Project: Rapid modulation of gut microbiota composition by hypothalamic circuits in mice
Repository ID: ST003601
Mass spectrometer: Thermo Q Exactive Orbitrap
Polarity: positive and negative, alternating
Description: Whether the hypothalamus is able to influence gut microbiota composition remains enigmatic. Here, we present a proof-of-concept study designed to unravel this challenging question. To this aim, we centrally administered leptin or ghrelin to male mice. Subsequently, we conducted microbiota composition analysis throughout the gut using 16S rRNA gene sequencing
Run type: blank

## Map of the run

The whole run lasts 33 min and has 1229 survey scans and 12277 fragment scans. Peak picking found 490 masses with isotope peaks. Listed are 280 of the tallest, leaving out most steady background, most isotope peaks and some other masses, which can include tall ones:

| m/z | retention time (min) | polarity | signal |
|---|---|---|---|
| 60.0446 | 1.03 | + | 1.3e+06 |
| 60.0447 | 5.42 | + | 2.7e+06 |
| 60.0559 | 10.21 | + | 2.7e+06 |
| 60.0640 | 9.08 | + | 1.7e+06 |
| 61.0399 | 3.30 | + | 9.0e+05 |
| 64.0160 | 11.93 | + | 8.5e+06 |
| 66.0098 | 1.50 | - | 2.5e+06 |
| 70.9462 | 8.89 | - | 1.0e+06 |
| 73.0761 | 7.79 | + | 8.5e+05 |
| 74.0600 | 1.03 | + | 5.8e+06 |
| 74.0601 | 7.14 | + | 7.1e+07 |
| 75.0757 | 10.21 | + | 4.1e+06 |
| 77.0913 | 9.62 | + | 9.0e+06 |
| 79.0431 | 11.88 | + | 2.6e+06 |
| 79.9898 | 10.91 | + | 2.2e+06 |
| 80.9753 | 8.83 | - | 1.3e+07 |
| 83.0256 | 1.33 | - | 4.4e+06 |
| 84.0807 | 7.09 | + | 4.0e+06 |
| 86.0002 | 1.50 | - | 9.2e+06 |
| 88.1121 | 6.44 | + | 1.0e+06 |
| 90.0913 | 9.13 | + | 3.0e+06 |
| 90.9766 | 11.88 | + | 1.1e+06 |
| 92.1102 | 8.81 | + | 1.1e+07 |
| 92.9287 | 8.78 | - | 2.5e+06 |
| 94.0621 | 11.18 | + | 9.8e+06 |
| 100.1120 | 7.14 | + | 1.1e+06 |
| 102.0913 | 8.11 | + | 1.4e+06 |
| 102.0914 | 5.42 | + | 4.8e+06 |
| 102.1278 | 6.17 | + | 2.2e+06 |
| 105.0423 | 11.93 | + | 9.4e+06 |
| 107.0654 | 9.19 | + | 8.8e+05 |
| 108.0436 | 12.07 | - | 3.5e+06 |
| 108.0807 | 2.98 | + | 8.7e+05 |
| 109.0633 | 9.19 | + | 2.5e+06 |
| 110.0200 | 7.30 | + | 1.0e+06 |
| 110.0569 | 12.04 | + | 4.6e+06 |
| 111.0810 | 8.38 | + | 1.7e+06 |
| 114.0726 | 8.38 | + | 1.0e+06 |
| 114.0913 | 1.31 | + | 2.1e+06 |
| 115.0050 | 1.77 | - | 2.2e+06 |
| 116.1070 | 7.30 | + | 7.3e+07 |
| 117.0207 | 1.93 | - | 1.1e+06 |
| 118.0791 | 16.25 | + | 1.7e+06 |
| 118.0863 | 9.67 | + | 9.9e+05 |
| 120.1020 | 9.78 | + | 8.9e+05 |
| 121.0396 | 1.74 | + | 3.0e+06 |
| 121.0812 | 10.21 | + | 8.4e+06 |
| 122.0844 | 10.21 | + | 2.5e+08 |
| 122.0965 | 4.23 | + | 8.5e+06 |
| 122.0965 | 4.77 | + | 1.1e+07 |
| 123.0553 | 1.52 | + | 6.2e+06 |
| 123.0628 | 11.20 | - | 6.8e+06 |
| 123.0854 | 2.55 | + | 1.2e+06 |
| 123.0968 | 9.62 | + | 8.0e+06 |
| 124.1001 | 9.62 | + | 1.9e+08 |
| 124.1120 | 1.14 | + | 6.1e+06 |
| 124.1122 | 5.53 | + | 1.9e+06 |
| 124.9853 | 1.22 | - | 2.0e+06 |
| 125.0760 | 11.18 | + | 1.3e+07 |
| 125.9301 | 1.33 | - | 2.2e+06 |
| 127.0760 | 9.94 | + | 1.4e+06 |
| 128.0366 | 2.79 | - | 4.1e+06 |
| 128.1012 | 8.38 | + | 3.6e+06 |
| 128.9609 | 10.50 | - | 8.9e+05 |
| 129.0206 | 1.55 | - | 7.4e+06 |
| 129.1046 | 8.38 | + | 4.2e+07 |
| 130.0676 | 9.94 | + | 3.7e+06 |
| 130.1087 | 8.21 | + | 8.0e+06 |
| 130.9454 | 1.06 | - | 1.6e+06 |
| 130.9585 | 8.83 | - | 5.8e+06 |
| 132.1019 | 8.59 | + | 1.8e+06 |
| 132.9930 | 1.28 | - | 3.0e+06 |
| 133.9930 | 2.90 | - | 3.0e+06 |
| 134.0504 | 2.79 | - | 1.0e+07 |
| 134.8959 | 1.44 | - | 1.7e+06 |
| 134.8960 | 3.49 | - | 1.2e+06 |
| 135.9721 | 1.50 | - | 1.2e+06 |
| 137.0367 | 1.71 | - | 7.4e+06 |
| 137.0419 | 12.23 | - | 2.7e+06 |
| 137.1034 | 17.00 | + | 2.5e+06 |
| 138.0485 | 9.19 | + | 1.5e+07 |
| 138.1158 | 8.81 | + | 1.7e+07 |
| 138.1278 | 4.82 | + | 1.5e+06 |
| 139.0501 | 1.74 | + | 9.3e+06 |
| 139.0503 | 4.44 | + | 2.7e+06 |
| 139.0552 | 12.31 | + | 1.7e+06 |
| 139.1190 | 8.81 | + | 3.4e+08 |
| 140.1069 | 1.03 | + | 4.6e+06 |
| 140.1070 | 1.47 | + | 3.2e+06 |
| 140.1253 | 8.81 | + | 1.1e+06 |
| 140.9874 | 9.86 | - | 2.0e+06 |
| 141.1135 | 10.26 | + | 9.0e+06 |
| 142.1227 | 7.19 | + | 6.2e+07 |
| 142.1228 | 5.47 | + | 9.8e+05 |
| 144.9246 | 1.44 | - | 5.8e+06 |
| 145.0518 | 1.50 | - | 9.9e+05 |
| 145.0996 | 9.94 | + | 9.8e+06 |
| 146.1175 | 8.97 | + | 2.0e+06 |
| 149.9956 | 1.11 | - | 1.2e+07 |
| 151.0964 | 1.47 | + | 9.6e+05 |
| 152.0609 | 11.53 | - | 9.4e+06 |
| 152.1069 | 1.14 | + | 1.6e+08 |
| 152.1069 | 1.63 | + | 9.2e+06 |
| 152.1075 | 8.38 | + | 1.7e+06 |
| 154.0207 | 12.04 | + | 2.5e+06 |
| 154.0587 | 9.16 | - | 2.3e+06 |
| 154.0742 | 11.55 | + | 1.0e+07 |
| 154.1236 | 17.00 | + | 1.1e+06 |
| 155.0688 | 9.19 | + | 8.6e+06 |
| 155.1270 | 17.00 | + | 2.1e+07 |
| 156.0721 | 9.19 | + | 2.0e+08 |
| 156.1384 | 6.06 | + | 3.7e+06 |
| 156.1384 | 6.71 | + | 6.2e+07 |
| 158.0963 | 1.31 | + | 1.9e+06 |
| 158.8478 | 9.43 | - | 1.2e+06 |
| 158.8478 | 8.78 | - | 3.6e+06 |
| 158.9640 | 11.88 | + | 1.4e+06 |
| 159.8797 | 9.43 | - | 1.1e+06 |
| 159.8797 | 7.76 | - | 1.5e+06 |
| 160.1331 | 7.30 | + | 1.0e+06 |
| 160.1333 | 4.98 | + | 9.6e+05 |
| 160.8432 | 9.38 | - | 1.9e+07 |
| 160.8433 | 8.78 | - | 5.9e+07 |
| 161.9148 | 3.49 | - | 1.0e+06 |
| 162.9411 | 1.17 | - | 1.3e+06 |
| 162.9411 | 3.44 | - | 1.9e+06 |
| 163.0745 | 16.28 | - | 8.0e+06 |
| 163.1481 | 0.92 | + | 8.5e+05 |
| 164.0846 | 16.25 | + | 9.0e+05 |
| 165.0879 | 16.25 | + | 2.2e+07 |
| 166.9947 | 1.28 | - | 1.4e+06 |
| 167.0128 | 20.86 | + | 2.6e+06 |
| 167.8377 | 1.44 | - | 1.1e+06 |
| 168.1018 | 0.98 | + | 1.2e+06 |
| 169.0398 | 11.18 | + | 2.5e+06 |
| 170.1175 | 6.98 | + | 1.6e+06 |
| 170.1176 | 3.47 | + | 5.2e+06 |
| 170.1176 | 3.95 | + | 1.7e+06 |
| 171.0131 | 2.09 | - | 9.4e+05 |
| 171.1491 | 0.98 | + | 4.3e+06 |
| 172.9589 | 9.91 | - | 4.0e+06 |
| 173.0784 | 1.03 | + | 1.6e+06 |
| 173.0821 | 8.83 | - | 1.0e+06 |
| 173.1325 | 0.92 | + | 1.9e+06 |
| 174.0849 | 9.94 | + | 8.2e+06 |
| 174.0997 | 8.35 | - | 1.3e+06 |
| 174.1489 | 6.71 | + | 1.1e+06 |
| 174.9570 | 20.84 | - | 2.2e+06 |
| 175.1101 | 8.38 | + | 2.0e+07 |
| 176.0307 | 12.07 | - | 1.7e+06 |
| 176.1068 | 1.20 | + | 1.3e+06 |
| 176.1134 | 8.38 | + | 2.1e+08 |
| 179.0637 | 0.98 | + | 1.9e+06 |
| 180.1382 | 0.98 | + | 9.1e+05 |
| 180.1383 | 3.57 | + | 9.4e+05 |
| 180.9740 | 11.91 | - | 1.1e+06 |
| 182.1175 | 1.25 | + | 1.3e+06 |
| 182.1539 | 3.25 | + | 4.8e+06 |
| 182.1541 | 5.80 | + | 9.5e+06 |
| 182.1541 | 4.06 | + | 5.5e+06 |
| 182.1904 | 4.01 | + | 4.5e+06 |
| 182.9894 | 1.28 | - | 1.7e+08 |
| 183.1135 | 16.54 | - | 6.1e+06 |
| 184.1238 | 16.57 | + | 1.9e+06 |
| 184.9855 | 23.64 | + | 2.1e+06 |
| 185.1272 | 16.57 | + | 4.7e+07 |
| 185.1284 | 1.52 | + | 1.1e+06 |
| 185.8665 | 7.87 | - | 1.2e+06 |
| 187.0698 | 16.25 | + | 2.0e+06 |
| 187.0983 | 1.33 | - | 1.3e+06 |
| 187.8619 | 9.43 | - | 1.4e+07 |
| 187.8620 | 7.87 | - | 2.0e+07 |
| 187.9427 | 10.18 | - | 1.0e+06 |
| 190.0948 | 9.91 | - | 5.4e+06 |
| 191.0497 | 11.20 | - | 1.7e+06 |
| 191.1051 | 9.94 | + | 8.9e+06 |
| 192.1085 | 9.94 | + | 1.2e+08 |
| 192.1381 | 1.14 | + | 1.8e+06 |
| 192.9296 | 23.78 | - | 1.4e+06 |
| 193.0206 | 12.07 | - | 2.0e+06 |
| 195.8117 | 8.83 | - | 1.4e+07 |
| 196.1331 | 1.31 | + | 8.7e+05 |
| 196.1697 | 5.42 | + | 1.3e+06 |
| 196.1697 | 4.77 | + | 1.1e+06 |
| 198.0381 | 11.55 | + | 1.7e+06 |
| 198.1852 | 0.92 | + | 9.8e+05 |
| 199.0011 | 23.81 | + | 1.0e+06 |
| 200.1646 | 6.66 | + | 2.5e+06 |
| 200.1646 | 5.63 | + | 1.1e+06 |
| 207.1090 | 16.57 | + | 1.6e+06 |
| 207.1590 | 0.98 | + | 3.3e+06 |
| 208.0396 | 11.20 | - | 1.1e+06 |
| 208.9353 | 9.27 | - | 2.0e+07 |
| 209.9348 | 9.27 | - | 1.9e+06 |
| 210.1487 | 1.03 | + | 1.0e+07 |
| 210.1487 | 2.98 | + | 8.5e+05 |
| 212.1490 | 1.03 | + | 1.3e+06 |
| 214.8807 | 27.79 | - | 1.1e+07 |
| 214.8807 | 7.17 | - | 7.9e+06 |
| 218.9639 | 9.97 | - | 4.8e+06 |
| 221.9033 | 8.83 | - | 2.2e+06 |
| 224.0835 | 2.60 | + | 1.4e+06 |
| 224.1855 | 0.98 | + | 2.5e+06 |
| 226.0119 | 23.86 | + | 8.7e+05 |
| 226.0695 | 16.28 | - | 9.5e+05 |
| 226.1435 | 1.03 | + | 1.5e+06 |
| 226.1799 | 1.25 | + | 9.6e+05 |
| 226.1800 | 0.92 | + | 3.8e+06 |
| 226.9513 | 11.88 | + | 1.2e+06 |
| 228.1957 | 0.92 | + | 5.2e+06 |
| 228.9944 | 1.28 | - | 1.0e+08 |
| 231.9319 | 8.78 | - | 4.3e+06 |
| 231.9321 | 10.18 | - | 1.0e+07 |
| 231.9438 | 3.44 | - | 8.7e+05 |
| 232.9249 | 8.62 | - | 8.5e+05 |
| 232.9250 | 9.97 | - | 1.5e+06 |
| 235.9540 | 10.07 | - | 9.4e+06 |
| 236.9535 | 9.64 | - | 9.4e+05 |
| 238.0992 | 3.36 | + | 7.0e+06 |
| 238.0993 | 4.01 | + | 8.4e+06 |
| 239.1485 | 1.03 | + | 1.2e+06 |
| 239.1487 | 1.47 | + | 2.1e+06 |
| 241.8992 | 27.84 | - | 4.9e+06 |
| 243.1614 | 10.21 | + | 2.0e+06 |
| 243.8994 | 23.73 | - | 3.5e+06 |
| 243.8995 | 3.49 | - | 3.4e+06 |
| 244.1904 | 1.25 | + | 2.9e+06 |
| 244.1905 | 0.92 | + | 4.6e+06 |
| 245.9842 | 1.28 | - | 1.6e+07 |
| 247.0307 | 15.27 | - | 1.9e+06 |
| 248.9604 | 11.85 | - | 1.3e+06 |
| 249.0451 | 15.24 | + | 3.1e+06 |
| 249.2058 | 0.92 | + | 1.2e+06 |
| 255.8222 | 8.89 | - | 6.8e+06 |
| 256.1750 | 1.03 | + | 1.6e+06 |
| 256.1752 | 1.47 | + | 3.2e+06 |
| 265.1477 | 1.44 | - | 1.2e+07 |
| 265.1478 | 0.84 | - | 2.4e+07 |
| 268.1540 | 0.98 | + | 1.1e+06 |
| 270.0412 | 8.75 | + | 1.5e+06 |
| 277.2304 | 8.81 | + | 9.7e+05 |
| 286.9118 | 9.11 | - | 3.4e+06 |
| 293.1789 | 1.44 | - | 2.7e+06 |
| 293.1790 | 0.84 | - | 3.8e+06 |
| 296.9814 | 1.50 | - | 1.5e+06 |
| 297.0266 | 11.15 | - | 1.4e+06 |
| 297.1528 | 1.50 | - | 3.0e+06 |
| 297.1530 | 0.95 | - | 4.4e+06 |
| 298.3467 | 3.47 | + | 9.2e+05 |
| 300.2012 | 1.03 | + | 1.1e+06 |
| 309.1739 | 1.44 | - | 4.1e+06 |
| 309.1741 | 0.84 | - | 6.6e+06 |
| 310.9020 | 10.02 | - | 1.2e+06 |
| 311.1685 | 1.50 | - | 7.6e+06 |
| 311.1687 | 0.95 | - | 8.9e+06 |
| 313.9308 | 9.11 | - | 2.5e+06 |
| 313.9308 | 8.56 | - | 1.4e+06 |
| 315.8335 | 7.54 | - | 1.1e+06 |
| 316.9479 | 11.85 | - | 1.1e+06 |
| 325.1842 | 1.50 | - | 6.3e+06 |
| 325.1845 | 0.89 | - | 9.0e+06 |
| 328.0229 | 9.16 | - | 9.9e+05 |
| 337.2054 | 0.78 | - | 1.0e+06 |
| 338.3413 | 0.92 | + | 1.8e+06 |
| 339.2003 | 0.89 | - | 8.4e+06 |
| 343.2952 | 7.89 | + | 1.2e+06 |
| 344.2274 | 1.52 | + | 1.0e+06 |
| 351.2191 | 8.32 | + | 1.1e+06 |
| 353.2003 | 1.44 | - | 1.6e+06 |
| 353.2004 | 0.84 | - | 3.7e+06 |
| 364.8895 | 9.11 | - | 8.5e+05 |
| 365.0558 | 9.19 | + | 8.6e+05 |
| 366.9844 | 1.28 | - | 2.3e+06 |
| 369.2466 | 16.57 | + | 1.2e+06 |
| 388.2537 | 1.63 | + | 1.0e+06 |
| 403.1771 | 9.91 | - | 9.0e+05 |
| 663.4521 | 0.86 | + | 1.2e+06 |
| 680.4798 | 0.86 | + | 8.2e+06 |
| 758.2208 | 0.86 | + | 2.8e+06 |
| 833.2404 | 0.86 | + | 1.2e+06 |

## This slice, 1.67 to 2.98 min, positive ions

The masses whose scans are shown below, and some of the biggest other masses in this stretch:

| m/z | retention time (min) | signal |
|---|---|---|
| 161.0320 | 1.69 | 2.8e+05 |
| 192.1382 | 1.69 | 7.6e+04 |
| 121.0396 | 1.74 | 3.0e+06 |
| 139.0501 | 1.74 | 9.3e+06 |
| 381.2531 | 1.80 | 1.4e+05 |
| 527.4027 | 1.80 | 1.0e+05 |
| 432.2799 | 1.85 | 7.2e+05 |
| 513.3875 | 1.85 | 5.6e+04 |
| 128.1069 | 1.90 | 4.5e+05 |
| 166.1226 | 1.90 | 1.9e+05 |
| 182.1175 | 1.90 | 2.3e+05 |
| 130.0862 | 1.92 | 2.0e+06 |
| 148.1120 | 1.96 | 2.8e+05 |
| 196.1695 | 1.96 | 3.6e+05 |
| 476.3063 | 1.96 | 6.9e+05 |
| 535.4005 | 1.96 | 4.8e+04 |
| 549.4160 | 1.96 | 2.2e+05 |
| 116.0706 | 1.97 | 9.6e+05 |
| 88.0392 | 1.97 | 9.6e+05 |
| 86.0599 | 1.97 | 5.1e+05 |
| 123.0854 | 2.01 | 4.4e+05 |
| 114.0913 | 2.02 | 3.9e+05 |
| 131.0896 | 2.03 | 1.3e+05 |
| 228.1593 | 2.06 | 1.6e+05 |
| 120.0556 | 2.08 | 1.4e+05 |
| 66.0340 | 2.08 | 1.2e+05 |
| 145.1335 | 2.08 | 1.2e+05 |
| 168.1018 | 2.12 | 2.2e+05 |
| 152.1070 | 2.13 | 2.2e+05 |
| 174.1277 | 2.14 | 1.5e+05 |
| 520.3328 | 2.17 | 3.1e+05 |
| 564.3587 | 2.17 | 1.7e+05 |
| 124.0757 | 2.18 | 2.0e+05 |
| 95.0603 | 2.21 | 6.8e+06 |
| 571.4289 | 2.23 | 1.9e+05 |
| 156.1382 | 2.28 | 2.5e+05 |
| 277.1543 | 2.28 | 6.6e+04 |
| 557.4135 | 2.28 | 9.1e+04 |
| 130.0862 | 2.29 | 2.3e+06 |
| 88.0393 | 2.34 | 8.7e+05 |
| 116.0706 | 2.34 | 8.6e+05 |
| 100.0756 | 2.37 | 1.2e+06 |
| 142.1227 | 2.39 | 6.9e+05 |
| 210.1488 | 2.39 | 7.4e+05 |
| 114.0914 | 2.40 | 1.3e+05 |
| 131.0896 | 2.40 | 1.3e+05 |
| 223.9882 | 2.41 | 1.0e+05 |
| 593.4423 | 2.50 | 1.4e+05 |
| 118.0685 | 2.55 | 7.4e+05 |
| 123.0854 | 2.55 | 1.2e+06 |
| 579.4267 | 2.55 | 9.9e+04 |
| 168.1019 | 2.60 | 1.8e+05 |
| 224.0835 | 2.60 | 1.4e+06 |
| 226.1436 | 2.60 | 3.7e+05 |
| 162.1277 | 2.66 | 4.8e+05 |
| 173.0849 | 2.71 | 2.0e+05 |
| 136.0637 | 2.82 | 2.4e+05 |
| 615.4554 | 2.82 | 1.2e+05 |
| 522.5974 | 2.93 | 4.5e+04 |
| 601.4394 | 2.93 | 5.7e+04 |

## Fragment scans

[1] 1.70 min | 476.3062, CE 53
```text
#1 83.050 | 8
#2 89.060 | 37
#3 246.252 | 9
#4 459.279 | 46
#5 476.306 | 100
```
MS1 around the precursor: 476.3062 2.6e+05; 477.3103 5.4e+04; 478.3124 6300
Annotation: Tentative composition C20H46NO11+.

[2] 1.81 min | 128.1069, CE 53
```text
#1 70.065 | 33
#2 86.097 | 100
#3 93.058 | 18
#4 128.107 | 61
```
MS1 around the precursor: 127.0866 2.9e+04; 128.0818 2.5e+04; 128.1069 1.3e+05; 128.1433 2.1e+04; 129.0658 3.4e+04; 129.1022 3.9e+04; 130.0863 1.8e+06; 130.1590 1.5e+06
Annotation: The ion is C7H14NO+. Confidence 1.00.
Peaks: 128.107 = precursor | 86.097 = C5H12N+ | 70.065 = C4H8N+
Possible structures for C7H13NO [M+H]+ (probability): 1-acetylpiperidine, CC(=O)N1CCCCC1 0.25 | none of these 0.75

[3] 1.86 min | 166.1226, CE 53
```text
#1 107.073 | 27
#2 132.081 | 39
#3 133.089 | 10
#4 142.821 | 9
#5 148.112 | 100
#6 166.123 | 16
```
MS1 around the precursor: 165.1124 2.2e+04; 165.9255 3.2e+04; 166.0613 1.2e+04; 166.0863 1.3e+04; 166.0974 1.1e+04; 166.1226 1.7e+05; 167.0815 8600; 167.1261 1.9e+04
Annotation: The ion is C10H16NO+. Confidence 1.00.
Peaks: 166.123 = precursor | 148.112 = C10H14N+ | 133.089 = C9H11N+• | 132.081 = C9H10N+ | 107.073 = C7H9N+•

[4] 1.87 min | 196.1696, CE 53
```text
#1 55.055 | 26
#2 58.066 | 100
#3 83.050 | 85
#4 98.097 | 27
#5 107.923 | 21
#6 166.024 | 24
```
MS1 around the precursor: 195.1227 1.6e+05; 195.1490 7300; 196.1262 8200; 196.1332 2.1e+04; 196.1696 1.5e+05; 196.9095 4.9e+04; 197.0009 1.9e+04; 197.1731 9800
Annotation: The ion is C12H22NO+. Confidence 0.99.
Peaks: 98.097 = C6H12N+ | 83.050 = C5H7O+ | 58.066 = C3H8N+ | 55.055 = C4H7+

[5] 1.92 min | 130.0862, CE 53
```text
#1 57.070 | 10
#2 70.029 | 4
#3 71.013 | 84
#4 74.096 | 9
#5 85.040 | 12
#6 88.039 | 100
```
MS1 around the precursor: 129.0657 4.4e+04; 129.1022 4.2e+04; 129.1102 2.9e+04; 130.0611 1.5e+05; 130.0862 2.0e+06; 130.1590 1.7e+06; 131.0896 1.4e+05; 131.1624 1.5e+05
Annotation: The ion is C6H12NO2+. Confidence 1.00.
Peaks: 88.039 = C3H6NO2+ | 74.096 = C4H12N+ | 71.013 = C3H3O2+ | 57.070 = C4H9+

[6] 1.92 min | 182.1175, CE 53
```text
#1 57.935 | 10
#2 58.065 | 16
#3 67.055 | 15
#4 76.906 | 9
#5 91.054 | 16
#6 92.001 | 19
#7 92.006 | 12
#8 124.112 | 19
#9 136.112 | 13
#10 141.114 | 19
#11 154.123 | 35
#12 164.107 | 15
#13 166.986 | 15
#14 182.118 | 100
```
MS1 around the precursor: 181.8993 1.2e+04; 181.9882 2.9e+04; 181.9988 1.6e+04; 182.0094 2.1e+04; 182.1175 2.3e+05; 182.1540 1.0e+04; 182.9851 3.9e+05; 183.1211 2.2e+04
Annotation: The ion is C10H16NO2+. Confidence 0.93.
Peaks: 182.118 = precursor | 164.107 = C10H14NO+ | 154.123 = C9H16NO+ | 136.112 = C9H14N+ | 124.112 = C8H14N+ | 91.054 = C7H7+ | 67.055 = C5H7+ | 58.065 = C3H8N+

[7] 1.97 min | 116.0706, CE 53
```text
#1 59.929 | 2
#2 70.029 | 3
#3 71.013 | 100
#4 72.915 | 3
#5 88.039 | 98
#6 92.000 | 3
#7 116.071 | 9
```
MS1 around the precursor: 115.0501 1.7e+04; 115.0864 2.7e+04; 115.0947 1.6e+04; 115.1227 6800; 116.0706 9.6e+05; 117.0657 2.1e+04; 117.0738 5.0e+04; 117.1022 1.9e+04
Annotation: Likely formula C5H9NO2 ([M+H]+, ion C5H10NO2+). Confidence 0.94.
Peaks: 116.071 = precursor | 88.039 = C3H6NO2+ | 71.013 = C3H3O2+

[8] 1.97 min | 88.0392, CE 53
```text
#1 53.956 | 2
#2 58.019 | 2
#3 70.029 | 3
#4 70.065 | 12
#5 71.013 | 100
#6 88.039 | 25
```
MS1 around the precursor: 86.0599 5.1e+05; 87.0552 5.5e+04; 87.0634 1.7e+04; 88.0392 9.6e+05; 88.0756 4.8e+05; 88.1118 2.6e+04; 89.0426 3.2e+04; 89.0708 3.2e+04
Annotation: The ion is C3H6NO2+. Confidence 1.00.
Peaks: 88.039 = precursor | 71.013 = C3H3O2+

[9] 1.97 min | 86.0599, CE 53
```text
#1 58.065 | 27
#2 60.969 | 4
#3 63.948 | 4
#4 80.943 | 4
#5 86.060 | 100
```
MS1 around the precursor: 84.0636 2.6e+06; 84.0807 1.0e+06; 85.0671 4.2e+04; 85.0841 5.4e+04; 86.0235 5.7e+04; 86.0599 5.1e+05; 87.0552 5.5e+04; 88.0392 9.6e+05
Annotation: The ion is C4H8NO+. Confidence 0.98.
Peaks: 86.060 = precursor | 58.065 = C3H8N+
Possible structures for C4H7NO [M+H]+ (probability): 1,3-dimethylaziridin-2-one, CC1C(=O)N1C 0.09 | 3-ethylaziridin-2-one, CCC1NC1=O 0.04 | none of these 0.87

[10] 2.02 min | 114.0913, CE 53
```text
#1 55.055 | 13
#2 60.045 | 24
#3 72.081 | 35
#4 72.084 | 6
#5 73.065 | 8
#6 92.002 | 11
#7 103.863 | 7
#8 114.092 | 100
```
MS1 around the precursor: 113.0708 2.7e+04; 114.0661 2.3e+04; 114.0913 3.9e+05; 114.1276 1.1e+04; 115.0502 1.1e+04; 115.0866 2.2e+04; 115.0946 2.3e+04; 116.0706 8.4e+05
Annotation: The ion is C6H12NO+. Confidence 1.00.
Peaks: 114.092 = precursor | 73.065 = C4H9O+ | 72.081 = C4H10N+ | 60.045 = C2H6NO+ | 55.055 = C4H7+
Possible structures for C6H11NO [M+H]+ (probability): 2,4,4-Trimethyl-2-oxazoline, CC1=NC(C)(C)CO1 0.13 | none of these 0.87

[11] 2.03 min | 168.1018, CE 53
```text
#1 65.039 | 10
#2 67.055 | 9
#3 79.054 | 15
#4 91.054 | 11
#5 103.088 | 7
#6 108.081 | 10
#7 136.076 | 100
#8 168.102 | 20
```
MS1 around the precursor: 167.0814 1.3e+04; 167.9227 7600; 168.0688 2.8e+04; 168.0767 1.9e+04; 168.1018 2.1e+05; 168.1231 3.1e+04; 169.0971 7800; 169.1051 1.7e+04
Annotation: Likely formula C9H13NO2 ([M+H]+, ion C9H14NO2+). Confidence 0.78.
Peaks: 168.102 = precursor | 136.076 = C8H10NO+ | 108.081 = C7H10N+ | 91.054 = C7H7+ | 79.054 = C6H7+ | 67.055 = C5H7+ | 65.039 = C5H5+

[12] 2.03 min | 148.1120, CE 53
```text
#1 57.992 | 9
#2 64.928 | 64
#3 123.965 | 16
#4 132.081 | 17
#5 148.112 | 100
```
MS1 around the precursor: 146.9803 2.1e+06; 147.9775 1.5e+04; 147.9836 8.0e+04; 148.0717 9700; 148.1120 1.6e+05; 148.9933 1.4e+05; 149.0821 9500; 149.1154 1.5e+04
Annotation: The ion is C10H14N+. This ion alone may not settle the call.

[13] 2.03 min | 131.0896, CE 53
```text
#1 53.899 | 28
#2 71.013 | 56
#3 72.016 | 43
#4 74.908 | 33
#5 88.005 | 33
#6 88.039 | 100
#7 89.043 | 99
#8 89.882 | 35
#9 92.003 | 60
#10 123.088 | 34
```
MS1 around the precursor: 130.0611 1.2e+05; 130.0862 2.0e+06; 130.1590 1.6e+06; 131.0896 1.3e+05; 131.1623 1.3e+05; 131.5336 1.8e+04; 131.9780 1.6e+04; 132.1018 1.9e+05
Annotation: The ion is C6H12NO2+. The selected precursor is its M+1 isotope peak. The spectrum may be mixed.

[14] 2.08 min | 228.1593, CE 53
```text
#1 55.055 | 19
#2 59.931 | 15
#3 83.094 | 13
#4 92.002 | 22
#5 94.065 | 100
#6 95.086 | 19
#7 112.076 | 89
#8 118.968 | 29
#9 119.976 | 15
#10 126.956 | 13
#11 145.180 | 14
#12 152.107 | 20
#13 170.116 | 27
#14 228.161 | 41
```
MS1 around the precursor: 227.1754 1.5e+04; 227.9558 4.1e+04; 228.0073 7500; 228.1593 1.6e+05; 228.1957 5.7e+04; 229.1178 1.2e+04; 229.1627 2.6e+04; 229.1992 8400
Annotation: Tentative composition C12H22NO3+. Confidence 0.70.
Peaks: 228.161 = precursor | 152.107 = C9H14NO+ | 112.076 = C6H10NO+ | 95.086 = C7H11+ | 94.065 = C6H8N+ | 55.055 = C4H7+

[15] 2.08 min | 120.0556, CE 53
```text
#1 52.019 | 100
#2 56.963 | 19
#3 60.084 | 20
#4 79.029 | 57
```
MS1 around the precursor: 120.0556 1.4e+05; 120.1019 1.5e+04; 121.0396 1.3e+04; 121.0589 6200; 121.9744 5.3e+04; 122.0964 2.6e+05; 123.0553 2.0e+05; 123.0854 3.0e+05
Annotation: The ion is C6H6N3+. Confidence 0.96.
Peaks: 79.029 = C4H3N2+ | 52.019 = C3H2N+

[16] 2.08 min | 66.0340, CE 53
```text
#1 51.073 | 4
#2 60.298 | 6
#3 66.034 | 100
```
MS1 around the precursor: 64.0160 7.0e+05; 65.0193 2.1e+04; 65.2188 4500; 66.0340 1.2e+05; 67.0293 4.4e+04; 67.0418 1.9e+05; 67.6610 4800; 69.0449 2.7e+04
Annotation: Tentative composition C4H4N+. This ion alone may not settle the call.

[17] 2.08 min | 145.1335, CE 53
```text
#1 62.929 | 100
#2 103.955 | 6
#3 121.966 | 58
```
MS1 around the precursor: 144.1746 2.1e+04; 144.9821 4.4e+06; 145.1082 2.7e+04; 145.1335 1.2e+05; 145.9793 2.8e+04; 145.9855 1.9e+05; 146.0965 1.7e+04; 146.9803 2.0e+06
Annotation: The ion is C7H17N2O+. This ion alone may not settle the call. Some main peaks are unassigned, so the spectrum may be mixed. The spectrum may be mixed.

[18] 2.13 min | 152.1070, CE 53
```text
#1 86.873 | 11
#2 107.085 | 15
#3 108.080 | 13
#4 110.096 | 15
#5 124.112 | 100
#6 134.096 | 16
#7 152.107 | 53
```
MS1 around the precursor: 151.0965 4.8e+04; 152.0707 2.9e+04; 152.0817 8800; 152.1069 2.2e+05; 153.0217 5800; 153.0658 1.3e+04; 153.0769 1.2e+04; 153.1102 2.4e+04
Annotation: The ion is C9H14NO+. Confidence 0.99.
Peaks: 152.107 = precursor | 134.096 = C9H12N+ | 124.112 = C8H14N+ | 110.096 = C7H12N+ | 108.080 = C7H10N+ | 107.085 = C8H11+

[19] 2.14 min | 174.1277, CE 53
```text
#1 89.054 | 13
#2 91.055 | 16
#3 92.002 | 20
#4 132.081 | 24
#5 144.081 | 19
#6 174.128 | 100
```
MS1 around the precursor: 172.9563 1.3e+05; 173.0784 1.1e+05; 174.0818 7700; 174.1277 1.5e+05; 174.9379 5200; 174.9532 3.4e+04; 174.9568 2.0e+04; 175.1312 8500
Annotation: Likely formula C12H15N ([M+H]+, ion C12H16N+). Confidence 0.77.
Peaks: 174.128 = precursor | 144.081 = C10H10N+ | 132.081 = C9H10N+ | 91.055 = C7H7+

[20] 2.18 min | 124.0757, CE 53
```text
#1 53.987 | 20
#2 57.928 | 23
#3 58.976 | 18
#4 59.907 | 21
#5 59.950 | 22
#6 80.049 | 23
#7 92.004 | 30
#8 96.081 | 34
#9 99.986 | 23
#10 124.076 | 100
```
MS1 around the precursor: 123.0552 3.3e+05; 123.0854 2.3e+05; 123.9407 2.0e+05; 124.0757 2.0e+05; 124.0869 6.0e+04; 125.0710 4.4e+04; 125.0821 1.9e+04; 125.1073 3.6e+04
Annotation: The ion is C7H10NO+. The spectrum may be mixed.

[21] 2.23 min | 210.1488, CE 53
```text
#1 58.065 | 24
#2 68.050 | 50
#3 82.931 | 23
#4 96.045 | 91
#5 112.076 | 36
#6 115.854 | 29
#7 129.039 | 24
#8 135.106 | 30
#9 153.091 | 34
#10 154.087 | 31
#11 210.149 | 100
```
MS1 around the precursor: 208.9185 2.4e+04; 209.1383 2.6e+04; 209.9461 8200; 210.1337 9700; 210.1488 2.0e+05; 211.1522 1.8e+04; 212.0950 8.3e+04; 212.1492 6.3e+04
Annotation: Tentative composition C12H20NO2+. Confidence 0.74.
Peaks: 210.149 = precursor | 154.087 = C8H12NO2+ | 153.091 = C9H13O2+ | 112.076 = C6H10NO+ | 96.045 = C5H6NO+ | 68.050 = C4H6N+ | 58.065 = C3H8N+
Possible structures for C12H19NO2 [M+H]+ (probability): 5,5-dimethyl-3-morpholinocyclohex-2-en-1-one, CC1(C)CC(=O)C=C(N2CCOCC2)C1 0.12 | none of these 0.88

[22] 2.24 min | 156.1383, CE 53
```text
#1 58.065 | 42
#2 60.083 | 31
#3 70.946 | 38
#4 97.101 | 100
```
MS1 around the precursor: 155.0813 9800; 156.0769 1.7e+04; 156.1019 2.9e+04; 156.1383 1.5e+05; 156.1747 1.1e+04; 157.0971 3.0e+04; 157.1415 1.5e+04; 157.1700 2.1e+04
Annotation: Likely formula C9H17NO ([M+H]+, ion C9H18NO+). Confidence 0.73.
Peaks: 97.101 = C7H13+ | 58.065 = C3H8N+
Possible structures for C9H17NO [M+H]+ (probability): Triacetonamine, CC1(C)CC(=O)CC(C)(C)N1 0.26 | none of these 0.74

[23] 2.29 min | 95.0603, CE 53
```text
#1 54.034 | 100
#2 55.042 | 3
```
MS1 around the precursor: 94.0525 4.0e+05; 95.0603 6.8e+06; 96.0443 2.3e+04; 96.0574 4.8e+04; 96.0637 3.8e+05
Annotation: The ion is C5H7N2+. Confidence 1.00.
Peaks: 54.034 = C3H4N+

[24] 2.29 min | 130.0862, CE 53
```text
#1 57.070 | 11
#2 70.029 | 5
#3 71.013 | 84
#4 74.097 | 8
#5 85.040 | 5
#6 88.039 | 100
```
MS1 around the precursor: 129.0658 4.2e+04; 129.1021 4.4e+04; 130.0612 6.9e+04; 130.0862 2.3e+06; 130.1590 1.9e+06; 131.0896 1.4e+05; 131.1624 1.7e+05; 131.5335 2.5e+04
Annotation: The ion is C6H12NO2+. Confidence 1.00.
Peaks: 88.039 = C3H6NO2+ | 74.097 = C4H12N+ | 71.013 = C3H3O2+ | 70.029 = C3H4NO+ | 57.070 = C4H9+

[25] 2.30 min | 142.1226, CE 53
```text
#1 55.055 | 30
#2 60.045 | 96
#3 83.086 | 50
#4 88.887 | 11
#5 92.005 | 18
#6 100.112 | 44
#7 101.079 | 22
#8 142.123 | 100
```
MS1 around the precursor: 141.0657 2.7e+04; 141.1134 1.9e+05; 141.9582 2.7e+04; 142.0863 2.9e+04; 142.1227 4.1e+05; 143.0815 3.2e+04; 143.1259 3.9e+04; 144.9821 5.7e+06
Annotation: The ion is C8H16NO+. Confidence 0.99.
Peaks: 142.123 = precursor | 100.112 = C6H14N+ | 83.086 = C6H11+ | 60.045 = C2H6NO+ | 55.055 = C4H7+

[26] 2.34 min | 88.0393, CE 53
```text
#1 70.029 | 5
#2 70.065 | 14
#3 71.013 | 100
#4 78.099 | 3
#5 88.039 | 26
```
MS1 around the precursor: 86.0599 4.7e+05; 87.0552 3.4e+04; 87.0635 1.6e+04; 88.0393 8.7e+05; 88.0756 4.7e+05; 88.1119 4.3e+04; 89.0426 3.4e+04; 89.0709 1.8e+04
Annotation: The ion is C3H6NO2+. Confidence 1.00.
Peaks: 88.039 = precursor | 71.013 = C3H3O2+ | 70.029 = C3H4NO+

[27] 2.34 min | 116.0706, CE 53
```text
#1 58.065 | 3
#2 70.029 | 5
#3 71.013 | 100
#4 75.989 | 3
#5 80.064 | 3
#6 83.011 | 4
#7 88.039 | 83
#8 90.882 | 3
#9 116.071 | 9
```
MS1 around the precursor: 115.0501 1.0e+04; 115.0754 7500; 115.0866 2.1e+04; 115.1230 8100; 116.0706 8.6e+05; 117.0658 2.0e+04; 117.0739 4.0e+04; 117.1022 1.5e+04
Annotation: Likely formula C5H9NO2 ([M+H]+, ion C5H10NO2+). Confidence 0.93.
Peaks: 116.071 = precursor | 88.039 = C3H6NO2+ | 71.013 = C3H3O2+ | 70.029 = C3H4NO+

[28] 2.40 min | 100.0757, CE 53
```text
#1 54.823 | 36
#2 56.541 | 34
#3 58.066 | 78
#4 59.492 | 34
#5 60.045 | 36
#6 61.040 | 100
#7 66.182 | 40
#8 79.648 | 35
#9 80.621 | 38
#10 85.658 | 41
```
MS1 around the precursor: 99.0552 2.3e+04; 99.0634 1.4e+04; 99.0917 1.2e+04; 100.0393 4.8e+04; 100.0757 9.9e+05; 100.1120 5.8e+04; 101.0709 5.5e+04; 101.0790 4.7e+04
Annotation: Likely formula C5H9NO ([M+H]+, ion C5H10NO+). Some main peaks are unassigned, so the spectrum may be mixed.

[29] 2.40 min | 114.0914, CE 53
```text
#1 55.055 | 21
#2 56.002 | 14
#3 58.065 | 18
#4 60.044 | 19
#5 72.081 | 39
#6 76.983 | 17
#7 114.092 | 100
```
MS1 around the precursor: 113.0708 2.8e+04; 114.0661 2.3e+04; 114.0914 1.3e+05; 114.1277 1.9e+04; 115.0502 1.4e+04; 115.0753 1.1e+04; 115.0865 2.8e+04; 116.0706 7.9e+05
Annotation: The ion is C6H12NO+. Confidence 1.00.
Peaks: 114.092 = precursor | 72.081 = C4H10N+ | 60.044 = C2H6NO+ | 58.065 = C3H8N+ | 55.055 = C4H7+
Possible structures for C6H11NO [M+H]+ (probability): 2,4,4-Trimethyl-2-oxazoline, CC1=NC(C)(C)CO1 0.13 | none of these 0.87

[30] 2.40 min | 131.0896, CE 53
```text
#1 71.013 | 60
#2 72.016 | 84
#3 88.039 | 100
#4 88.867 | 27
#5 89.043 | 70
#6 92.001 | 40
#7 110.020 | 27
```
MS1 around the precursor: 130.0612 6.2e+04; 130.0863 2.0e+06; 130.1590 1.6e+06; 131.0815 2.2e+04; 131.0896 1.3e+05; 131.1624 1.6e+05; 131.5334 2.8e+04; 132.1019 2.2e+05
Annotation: The ion is C6H12NO2+. The selected precursor is its M+1 isotope peak. The spectrum may be mixed.

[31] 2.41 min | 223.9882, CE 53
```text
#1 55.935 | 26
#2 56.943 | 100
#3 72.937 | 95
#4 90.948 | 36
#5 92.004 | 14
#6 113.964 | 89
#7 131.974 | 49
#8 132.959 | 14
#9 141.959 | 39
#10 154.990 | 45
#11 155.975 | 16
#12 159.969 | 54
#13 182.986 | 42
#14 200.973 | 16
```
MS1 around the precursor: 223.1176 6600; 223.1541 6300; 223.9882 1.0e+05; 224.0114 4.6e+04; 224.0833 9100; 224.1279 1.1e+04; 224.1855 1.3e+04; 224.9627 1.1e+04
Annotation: Reads as inorganic or metal-containing ion. Confidence 0.80.

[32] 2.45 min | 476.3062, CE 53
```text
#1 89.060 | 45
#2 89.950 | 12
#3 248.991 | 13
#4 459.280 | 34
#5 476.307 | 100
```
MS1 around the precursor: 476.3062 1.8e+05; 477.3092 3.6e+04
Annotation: [M+NH4]+ of C20H42O11; best candidate, uncertain: decaethylene glycol, OCCOCCOCCOCCOCCOCCOCCOCCOCCOCCO. Confidence 0.59.
Peaks: 476.307 = precursor | 459.280 = C20H43O11+ | 89.060 = C4H9O2+
Possible structures for C20H42O11 [M+NH4]+ (probability): decaethylene glycol, OCCOCCOCCOCCOCCOCCOCCOCCOCCOCCO 0.59 | none of these 0.41

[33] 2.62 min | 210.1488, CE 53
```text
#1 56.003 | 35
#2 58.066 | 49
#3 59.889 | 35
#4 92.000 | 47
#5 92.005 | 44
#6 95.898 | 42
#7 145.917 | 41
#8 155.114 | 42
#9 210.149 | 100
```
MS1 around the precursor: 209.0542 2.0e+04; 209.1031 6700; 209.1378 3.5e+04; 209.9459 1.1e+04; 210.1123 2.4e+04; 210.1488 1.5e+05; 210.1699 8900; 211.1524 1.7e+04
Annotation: Tentative composition C12H20NO2+. Some main peaks are unassigned, so the spectrum may be mixed.

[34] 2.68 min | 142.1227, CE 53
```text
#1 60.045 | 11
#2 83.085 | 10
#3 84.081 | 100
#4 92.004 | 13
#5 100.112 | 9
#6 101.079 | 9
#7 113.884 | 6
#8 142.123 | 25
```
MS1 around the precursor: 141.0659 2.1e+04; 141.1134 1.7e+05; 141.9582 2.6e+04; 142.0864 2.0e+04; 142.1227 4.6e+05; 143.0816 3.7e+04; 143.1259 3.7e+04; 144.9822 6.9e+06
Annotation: Likely formula C8H15NO ([M+H]+, ion C8H16NO+). Confidence 0.93.
Peaks: 142.123 = precursor | 100.112 = C6H14N+ | 84.081 = C5H10N+ | 83.085 = C6H11+ | 60.045 = C2H6NO+
Possible structures for C8H15NO [M+H]+ (probability): Pelletierine, CC(=O)CC1CCCCN1 0.27 | Hygrine, CC(=O)CC1CCCN1C 0.07 | 3-prop-2-enoxypiperidine, C=CCOC1CCCNC1 0.05 | none of these 0.61

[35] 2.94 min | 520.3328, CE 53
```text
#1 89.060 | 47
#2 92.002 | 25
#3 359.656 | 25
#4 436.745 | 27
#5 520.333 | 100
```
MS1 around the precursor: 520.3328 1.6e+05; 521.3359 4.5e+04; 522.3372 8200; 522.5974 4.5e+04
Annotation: [M+NH4]+ of C22H46O12; best candidate, uncertain: undecaethylene glycol, OCCOCCOCCOCCOCCOCCOCCOCCOCCOCCOCCO.

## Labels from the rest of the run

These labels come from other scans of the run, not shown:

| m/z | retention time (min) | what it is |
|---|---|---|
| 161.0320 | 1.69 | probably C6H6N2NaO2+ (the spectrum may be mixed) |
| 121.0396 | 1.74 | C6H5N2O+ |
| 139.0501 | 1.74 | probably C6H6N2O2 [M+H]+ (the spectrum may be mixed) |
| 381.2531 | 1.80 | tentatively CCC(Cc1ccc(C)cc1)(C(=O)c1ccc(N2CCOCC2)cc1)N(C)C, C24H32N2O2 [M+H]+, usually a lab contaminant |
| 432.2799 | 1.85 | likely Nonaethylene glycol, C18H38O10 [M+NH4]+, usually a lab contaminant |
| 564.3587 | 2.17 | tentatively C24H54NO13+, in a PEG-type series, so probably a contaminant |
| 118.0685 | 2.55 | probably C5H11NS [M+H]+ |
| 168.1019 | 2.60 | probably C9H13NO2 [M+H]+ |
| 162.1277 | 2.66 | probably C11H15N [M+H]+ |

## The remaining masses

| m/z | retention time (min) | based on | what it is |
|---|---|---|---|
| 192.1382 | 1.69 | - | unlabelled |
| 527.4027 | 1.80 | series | likely an ethoxylated polymer, one of a series with steps of C2H4O |
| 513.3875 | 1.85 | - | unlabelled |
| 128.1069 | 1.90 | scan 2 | C7H14NO+ |
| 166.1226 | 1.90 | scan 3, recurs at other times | C10H16NO+ (perhaps background, or a peak's tail) |
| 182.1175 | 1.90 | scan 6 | C10H16NO2+, in a PEG-type series, so probably a contaminant |
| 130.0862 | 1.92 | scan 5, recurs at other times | C6H12NO2+ (perhaps background, or a peak's tail) |
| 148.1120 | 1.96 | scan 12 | probably C10H14N+ |
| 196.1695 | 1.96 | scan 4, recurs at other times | C12H22NO+ (perhaps background, or a peak's tail) |
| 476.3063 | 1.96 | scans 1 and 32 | tentatively decaethylene glycol, C20H42O11 [M+NH4]+, usually a lab contaminant |
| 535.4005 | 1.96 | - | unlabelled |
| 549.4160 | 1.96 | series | likely an ethoxylated polymer, one of a series with steps of C2H4O |
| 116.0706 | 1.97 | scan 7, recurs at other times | probably C5H9NO2 [M+H]+ (perhaps background, or a peak's tail) |
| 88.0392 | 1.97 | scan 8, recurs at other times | C3H6NO2+ (perhaps background, or a peak's tail) |
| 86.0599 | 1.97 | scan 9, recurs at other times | C4H8NO+ (perhaps background, or a peak's tail) |
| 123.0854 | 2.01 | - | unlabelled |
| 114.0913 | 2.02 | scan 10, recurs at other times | C6H12NO+ (perhaps background, or a peak's tail) |
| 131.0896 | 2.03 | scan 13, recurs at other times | perhaps an isotope peak of C6H12NO2+ (perhaps background, or a peak's tail) |
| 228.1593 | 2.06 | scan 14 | tentatively C12H22NO3+ |
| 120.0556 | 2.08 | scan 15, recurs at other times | C6H6N3+ (perhaps background, or a peak's tail) |
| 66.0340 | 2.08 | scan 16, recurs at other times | tentatively C4H4N+ (perhaps background, or a peak's tail) |
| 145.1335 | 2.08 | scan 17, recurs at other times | probably C7H17N2O+ (the spectrum may be mixed) (perhaps background, or a peak's tail) |
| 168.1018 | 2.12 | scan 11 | probably C9H13NO2 [M+H]+ |
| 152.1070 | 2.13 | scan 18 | C9H14NO+ |
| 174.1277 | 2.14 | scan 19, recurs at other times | probably C12H15N [M+H]+ (perhaps background, or a peak's tail) |
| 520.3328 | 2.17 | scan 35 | tentatively undecaethylene glycol, C22H46O12 [M+NH4]+, usually a lab contaminant |
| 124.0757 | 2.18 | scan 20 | probably C7H10NO+ (the spectrum may be mixed) |
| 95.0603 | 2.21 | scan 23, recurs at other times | C5H7N2+ (perhaps background, or a peak's tail) |
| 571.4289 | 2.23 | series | likely an ethoxylated polymer, one of a series with steps of C2H4O |
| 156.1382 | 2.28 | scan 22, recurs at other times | probably C9H17NO [M+H]+ (perhaps background, or a peak's tail) |
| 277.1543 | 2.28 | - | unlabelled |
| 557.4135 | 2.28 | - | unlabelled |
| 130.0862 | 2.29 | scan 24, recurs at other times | C6H12NO2+ (perhaps background, or a peak's tail) |
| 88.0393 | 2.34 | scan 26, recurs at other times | C3H6NO2+ (perhaps background, or a peak's tail) |
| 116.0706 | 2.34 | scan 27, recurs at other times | probably C5H9NO2 [M+H]+ (perhaps background, or a peak's tail) |
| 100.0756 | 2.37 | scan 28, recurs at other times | probably C5H9NO [M+H]+ (the spectrum may be mixed) (perhaps background, or a peak's tail) |
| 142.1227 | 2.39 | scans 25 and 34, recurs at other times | probably C8H15NO [M+H]+ (perhaps background, or a peak's tail) |
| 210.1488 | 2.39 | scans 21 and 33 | tentatively C12H20NO2+ |
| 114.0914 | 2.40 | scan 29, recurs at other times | C6H12NO+ (perhaps background, or a peak's tail) |
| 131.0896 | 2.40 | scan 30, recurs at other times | perhaps an isotope peak of C6H12NO2+ (perhaps background, or a peak's tail) |
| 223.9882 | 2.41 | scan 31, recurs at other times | probably an inorganic or metal-containing ion (perhaps background, or a peak's tail) |
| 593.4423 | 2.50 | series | likely an ethoxylated polymer, one of a series with steps of C2H4O |
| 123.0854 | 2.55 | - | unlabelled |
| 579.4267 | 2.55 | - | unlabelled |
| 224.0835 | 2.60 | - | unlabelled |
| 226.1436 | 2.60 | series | likely an ethoxylated polymer, one of a series with steps of C2H4O |
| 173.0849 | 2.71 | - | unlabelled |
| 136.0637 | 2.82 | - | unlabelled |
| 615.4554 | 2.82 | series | likely an ethoxylated polymer, one of a series with steps of C2H4O |
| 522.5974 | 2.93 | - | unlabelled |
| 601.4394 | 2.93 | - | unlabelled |